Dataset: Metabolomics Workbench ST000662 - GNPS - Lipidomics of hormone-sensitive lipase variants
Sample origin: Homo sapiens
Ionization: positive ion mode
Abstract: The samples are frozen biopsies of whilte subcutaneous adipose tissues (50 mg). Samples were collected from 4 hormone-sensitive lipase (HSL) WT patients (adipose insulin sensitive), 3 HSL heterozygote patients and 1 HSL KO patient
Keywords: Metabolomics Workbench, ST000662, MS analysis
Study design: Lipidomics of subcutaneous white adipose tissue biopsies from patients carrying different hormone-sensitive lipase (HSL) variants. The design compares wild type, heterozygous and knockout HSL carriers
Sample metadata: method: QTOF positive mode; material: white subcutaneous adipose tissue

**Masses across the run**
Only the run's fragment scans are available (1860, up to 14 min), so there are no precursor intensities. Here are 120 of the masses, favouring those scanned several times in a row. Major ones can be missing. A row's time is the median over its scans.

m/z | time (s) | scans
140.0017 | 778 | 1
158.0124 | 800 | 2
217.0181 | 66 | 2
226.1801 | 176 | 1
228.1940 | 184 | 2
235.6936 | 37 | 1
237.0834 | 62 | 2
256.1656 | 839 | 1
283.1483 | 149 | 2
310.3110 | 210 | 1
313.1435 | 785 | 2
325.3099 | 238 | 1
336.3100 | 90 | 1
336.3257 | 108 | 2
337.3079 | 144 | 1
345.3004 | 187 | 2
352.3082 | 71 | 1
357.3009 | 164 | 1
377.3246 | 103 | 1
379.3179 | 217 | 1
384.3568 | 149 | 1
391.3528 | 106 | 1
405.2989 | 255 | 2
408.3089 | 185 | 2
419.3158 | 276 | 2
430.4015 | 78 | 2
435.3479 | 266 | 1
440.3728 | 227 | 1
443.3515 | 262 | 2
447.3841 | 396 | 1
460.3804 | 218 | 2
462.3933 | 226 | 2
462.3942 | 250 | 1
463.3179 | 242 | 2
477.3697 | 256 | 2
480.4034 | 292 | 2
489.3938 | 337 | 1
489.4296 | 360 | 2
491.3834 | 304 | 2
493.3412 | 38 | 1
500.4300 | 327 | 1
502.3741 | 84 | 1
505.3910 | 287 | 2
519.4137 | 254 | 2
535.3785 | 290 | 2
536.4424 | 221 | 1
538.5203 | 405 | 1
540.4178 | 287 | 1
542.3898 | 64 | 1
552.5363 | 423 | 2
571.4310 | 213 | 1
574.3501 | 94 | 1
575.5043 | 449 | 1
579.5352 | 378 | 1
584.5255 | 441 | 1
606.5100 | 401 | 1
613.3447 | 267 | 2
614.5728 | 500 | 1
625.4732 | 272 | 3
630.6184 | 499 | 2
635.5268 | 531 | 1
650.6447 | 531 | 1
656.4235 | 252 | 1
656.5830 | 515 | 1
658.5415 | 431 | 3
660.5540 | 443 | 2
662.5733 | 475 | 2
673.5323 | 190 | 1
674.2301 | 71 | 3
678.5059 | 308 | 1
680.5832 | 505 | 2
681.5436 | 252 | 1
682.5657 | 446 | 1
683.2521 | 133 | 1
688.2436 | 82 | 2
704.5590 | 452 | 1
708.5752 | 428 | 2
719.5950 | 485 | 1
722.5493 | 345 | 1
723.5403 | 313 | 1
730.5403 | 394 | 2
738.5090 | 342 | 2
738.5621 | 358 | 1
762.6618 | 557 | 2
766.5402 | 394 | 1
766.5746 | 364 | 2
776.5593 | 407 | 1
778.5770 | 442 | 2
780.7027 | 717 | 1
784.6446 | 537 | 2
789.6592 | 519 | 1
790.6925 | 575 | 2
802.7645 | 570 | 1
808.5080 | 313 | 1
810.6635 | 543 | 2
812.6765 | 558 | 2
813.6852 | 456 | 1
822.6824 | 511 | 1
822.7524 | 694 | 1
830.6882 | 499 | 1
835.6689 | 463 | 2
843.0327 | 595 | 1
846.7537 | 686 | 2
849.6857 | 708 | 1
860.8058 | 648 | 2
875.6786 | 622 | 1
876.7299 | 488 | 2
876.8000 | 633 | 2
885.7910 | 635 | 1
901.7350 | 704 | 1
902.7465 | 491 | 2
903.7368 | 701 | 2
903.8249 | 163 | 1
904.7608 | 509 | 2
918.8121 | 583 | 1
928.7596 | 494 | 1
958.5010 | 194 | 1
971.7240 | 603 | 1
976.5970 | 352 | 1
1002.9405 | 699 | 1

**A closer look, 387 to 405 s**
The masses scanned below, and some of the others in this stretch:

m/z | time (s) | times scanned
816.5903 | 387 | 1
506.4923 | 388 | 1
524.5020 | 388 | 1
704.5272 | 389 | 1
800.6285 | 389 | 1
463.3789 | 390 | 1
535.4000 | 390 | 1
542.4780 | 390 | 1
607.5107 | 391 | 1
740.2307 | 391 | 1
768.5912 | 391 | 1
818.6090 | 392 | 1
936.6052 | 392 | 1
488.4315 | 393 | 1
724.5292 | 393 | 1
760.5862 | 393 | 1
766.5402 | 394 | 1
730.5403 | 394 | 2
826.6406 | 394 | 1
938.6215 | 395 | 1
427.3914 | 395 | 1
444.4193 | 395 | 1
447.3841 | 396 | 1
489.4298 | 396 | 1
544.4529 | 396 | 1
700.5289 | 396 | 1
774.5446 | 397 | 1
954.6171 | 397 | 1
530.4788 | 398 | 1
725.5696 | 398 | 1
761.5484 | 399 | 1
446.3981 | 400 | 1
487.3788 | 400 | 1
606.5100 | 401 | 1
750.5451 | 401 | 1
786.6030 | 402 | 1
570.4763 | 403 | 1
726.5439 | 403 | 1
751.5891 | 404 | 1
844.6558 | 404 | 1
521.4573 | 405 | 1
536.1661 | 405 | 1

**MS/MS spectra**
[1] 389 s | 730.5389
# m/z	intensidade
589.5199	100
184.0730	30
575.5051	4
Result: The ion is C40H77NO8P+. Class: Glycerophospholipids.
Assigned peaks:
- 589.5199 C38H69O4+
- 184.0730 C5H15NO4P+

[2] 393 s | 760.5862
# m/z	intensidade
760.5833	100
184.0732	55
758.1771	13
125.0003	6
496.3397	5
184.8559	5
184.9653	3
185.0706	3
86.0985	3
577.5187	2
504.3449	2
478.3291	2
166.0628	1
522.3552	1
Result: Level 3: PC 34:1 | C42H82NO8P | [M+H]+.
Assigned peaks:
- 760.5833 C42H83NO8P+ precursor
- 577.5187 C37H69O4+
- 496.3397 C24H51NO7P+
- 184.0732 C5H15NO4P+
- 125.0003 C2H6O4P+

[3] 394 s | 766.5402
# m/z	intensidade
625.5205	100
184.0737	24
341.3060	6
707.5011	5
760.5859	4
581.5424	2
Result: The ion is C43H77NO8P+.
Assigned peaks:
- 707.5011 C41H72O7P+ loss of C2H5NO
- 625.5205 C41H69O4+
- 341.3060 C21H41O3+
- 184.0737 C5H15NO4P+

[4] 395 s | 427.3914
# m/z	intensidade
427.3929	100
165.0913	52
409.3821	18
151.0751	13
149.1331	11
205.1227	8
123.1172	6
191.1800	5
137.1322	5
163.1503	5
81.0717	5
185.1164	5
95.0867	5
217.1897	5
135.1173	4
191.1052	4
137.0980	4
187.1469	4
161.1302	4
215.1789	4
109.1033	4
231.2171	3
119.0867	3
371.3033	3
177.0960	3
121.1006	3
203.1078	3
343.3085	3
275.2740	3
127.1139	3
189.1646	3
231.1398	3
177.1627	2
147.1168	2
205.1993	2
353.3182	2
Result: The ion is C30H51O+. A better scan would help confirm this.

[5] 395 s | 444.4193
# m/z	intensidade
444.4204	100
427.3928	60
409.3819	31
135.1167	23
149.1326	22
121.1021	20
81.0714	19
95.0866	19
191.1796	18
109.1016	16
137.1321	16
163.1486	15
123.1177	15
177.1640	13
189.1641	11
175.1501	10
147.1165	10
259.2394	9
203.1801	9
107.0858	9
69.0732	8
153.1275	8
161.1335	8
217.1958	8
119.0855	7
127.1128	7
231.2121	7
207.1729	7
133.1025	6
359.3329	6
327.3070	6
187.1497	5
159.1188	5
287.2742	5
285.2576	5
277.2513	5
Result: Ion C30H54NO+, likely [M+NH4]+ of C30H50O; structure open. Class: Prenol lipids.
Assigned peaks:
- 444.4204 C30H54NO+ precursor
- 427.3928 C30H51O+ loss of NH3
- 409.3819 C30H49+ loss of H2O + NH3
- 359.3329 C25H43O+ loss of C5H11N
- 327.3070 C24H39+
- 287.2742 C21H35+
- 285.2576 C21H33+
- 231.2121 C17H27+
- 217.1958 C16H25+
- 203.1801 C15H23+
- 191.1796 C14H23+
- 189.1641 C14H21+
- 187.1497 C14H19+
- 177.1640 C13H21+
- 163.1486 C12H19+
- 161.1335 C12H17+
- 153.1275 C10H17O+
- 149.1326 C11H17+
- 147.1165 C11H15+
- 137.1321 C10H17+
- 135.1167 C10H15+
- 133.1025 C10H13+
- 127.1128 C8H15O+
- 123.1177 C9H15+
- 121.1021 C9H13+
- 119.0855 C9H11+
- 109.1016 C8H13+
- 107.0858 C8H11+
- 95.0866 C7H11+

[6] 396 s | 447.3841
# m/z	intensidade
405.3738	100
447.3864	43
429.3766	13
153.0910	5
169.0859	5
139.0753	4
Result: The ion is C29H51O3+.
Assigned peaks:
- 447.3864 C29H51O3+ precursor
- 429.3766 C29H49O2+ loss of H2O
- 405.3738 C27H49O2+ loss of C2H2O
- 169.0859 C9H13O3+
- 153.0910 C9H13O2+
- 139.0753 C8H11O2+

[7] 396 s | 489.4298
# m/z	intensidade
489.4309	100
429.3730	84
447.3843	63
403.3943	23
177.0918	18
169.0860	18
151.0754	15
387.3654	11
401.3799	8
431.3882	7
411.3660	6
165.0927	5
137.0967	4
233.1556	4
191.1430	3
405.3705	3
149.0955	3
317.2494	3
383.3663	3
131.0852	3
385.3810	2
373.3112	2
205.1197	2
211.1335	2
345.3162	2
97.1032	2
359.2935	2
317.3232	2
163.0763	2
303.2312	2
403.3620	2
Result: Mass differences fit C3H6 to 447.3843. Ranked ion formulas (unconfirmed): C32H57O3+, score 0.87. Top candidate: [M+H]+ of C32H56O3. If C32H57O3+: fragments: 447.3843 C29H51O3+, 431.3882 C29H51O2+, 429.3730 C29H49O2+, 403.3943 C28H51O+, 401.3799 C28H49O+, 387.3654 C27H47O+, 233.1556 C15H21O2+, 177.0918 C11H13O2+, 169.0860 C9H13O3+, 151.0754 C9H11O2+, 137.0967 C9H13O+. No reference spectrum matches.

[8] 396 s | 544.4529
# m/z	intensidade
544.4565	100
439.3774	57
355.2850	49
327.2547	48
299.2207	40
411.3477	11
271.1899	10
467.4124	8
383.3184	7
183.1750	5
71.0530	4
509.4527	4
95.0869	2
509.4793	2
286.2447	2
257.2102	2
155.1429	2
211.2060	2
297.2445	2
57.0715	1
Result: Ion C31H62NO6+, likely [M+NH4]+ of C31H58O6; structure open. Class: Glycerolipids.
Assigned peaks:
- 544.4565 C31H62NO6+ precursor
- 467.4124 C29H55O4+ loss of C2H7NO2
- 439.3774 C27H51O4+
- 411.3477 C25H47O4+
- 383.3184 C23H43O4+
- 355.2850 C21H39O4+
- 327.2547 C19H35O4+
- 299.2207 C17H31O4+
- 271.1899 C15H27O4+
- 183.1750 C12H23O+

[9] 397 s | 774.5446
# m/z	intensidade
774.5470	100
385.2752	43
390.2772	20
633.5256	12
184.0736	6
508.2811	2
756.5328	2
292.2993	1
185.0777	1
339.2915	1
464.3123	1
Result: The ion is C45H77NO7P+. Class: Glycerophospholipids.
Assigned peaks:
- 774.5470 C45H77NO7P+ precursor
- 756.5328 C45H75NO6P+ loss of H2O
- 633.5256 C43H69O3+
- 508.2811 C27H43NO6P+
- 390.2772 C20H41NO4P+
- 385.2752 C25H37O3+
- 184.0736 C5H15NO4P+

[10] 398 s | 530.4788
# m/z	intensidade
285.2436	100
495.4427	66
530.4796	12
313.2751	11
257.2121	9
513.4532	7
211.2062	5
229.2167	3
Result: [M+NH4]+ of DG 14:0_14:0, C31H60O5 (rule-based lipid annotation). Branching and the place of the chain on the backbone are not determined.
Assigned peaks:
- 530.4796 C31H64NO5+ precursor
- 513.4532 C31H61O5+ loss of NH3
- 495.4427 C31H59O4+ loss of H2O + NH3
- 313.2751 C19H37O3+
- 285.2436 C17H33O3+
- 257.2121 C15H29O3+
- 211.2062 C14H27O+

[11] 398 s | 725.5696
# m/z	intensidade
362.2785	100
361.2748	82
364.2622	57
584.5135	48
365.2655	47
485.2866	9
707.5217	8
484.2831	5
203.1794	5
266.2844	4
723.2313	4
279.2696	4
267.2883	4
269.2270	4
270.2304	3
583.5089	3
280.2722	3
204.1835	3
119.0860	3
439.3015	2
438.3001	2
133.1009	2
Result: Ranked ion formulas (unconfirmed): C41H77N2O8+, score 0.09. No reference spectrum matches.

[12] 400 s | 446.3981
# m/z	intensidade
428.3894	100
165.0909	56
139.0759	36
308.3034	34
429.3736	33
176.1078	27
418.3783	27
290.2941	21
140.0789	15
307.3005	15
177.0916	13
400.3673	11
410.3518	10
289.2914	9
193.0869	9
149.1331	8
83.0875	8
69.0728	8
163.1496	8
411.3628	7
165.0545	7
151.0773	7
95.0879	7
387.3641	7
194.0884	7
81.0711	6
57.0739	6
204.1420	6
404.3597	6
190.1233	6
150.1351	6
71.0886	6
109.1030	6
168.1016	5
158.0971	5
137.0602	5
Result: Ion formula probably C29H52NO2+. A better scan would help confirm this.
Assigned peaks:
- 429.3736 C29H49O2+ loss of NH3
- 428.3894 C29H50NO+ loss of H2O
- 411.3628 C29H47O+ loss of H2O + NH3
- 387.3641 C27H47O+ loss of C2H5NO
- 307.3005 C21H39O+
- 289.2914 C21H37+
- 190.1233 C12H16NO+
- 177.0916 C11H13O2+
- 176.1078 C11H14NO+
- 168.1016 C9H14NO2+
- 165.0909 C10H13O2+
- 163.1496 C12H19+
- 158.0971 C11H12N+
- 149.1331 C11H17+
- 139.0759 C8H11O2+
- 137.0602 C8H9O2+
- 81.0711 C6H9+

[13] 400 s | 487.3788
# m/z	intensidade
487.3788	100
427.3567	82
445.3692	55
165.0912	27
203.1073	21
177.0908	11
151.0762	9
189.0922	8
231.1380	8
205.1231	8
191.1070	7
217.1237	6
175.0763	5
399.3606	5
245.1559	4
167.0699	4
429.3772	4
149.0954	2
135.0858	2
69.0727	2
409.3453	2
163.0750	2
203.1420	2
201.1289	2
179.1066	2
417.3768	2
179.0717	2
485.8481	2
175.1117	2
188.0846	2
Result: The ion is C31H51O4+. Class: Prenol lipids.
Assigned peaks:
- 487.3788 C31H51O4+ precursor
- 445.3692 C29H49O3+ loss of C2H2O
- 427.3567 C29H47O2+ loss of C2H4O2
- 231.1380 C15H19O2+
- 217.1237 C14H17O2+
- 205.1231 C13H17O2+
- 203.1073 C13H15O2+
- 191.1070 C12H15O2+
- 189.0922 C12H13O2+
- 177.0908 C11H13O2+
- 175.0763 C11H11O2+
- 167.0699 C9H11O3+
- 165.0912 C10H13O2+
- 151.0762 C9H11O2+

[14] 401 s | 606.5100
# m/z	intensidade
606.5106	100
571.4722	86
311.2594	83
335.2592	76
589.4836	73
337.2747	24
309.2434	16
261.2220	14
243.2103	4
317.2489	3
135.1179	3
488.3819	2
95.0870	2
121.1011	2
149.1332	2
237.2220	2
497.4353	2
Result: Lipid: DG 16:1_18:3 (C37H64O5, [M+NH4]+). Double-bond positions are not determined.
Assigned peaks:
- 606.5106 C37H68NO5+ precursor
- 589.4836 C37H65O5+ loss of NH3
- 571.4722 C37H63O4+ loss of H2O + NH3
- 337.2747 C21H37O3+
- 335.2592 C21H35O3+
- 311.2594 C19H35O3+
- 309.2434 C19H33O3+
- 261.2220 C18H29O+
- 243.2103 C18H27+

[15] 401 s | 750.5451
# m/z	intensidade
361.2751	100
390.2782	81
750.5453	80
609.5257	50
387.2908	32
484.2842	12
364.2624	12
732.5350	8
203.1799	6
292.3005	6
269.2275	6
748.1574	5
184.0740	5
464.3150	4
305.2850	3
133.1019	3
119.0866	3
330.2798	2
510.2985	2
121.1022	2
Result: Ion C43H77NO7P+, likely [M+H]+ of C43H76NO7P; structure open. Class: Glycerophospholipids.
Assigned peaks:
- 750.5453 C43H77NO7P+ precursor
- 732.5350 C43H75NO6P+ loss of H2O
- 609.5257 C41H69O3+
- 484.2842 C25H43NO6P+
- 464.3150 C23H47NO6P+
- 387.2908 C25H39O3+
- 361.2751 C23H37O3+
- 292.3005 C20H38N+
- 269.2275 C20H29+
- 203.1799 C15H23+
- 184.0740 C5H15NO4P+

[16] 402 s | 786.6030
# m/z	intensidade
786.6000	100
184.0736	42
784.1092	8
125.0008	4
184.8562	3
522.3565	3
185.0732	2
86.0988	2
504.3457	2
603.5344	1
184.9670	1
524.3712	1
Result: Fragments are those of a phosphatidylcholine. Mass fits PC 36:2, C44H84NO8P, as [M+H]+.
Assigned peaks:
- 786.6000 C44H85NO8P+ precursor
- 522.3565 C26H53NO7P+
- 184.0736 C5H15NO4P+
- 125.0008 C2H6O4P+

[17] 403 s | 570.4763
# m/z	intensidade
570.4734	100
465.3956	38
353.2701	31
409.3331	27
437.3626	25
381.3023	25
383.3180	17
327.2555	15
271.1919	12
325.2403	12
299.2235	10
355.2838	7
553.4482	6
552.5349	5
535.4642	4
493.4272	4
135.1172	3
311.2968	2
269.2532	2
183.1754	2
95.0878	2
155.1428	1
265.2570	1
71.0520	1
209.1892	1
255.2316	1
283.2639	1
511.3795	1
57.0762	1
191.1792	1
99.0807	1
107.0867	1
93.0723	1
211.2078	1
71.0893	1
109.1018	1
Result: Ion C33H64NO6+, likely [M+NH4]+ of C33H60O6; structure open. Class: Glycerolipids.
Assigned peaks:
- 570.4734 C33H64NO6+ precursor
- 553.4482 C33H61O6+ loss of NH3
- 535.4642 C33H61NO4+•
- 493.4272 C31H57O4+ loss of C2H7NO2
- 465.3956 C29H53O4+
- 437.3626 C27H49O4+
- 409.3331 C25H45O4+
- 383.3180 C23H43O4+
- 381.3023 C23H41O4+
- 355.2838 C21H39O4+
- 353.2701 C21H37O4+
- 327.2555 C19H35O4+
- 311.2968 C20H39O2+
- 299.2235 C17H31O4+
- 271.1919 C15H27O4+
- 183.1754 C12H23O+
- 135.1172 C10H15+

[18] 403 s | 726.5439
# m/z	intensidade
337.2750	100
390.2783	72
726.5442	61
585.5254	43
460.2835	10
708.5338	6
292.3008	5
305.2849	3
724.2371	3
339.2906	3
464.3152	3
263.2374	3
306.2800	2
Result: [M+H]+ of PE O-36:4, C41H76NO7P.
Assigned peaks:
- 726.5442 C41H77NO7P+ precursor
- 708.5338 C41H75NO6P+ loss of H2O
- 585.5254 C39H69O3+
- 460.2835 C23H43NO6P+
- 337.2750 C21H37O3+
- 292.3008 C20H38N+

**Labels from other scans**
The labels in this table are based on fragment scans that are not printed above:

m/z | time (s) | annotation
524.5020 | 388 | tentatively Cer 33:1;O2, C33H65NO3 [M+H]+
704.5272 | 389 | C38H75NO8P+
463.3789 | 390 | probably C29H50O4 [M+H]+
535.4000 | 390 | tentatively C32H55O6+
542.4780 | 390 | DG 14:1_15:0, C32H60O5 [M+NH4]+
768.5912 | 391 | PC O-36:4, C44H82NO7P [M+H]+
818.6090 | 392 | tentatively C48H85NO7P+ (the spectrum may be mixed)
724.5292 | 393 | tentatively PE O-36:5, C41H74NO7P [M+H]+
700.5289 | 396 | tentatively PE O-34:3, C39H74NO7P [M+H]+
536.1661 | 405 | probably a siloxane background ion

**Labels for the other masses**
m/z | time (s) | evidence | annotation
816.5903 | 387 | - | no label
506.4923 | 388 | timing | probably [M+H-H2O]+ of the molecule that gives 524.5020 (tentatively Cer 33:1;O2)
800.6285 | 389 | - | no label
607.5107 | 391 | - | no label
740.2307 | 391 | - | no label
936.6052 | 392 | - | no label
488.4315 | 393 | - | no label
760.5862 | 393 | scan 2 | PC 34:1, C42H82NO8P [M+H]+
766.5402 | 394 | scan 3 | C43H77NO8P+
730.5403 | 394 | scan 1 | C40H77NO8P+
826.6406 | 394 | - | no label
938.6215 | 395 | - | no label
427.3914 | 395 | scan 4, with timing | probably [M+H]+ of the molecule that gives 444.4193 (C30H50O)
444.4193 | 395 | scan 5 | probably C30H50O [M+NH4]+
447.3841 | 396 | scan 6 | C29H51O3+
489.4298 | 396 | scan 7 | no label
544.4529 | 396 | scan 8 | probably C31H58O6 [M+NH4]+
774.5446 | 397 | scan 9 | C45H77NO7P+
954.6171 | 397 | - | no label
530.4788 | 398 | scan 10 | DG 14:0_14:0, C31H60O5 [M+NH4]+
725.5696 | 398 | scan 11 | no label
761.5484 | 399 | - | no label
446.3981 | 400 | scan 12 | tentatively C29H52NO2+
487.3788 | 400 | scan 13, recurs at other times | C31H51O4+ (perhaps background, or a peak's tail)
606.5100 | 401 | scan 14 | DG 16:1_18:3, C37H64O5 [M+NH4]+
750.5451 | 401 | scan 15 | probably C43H76NO7P [M+H]+
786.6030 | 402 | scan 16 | PC 36:2, C44H84NO8P [M+H]+
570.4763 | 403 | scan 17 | probably C33H60O6 [M+NH4]+
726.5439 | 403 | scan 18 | PE O-36:4, C41H76NO7P [M+H]+
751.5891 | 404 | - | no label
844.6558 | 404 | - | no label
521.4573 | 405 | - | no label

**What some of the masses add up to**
- At 388 s, 2 masses probably come from one molecule, tentatively Cer 33:1;O2 (C33H65NO3): 524.5020 [M+H]+ and 506.4923 [M+H-H2O]+.
- At 395 s, 2 masses probably come from one molecule, C30H50O: 444.4193 [M+NH4]+ and 427.3914 [M+H]+.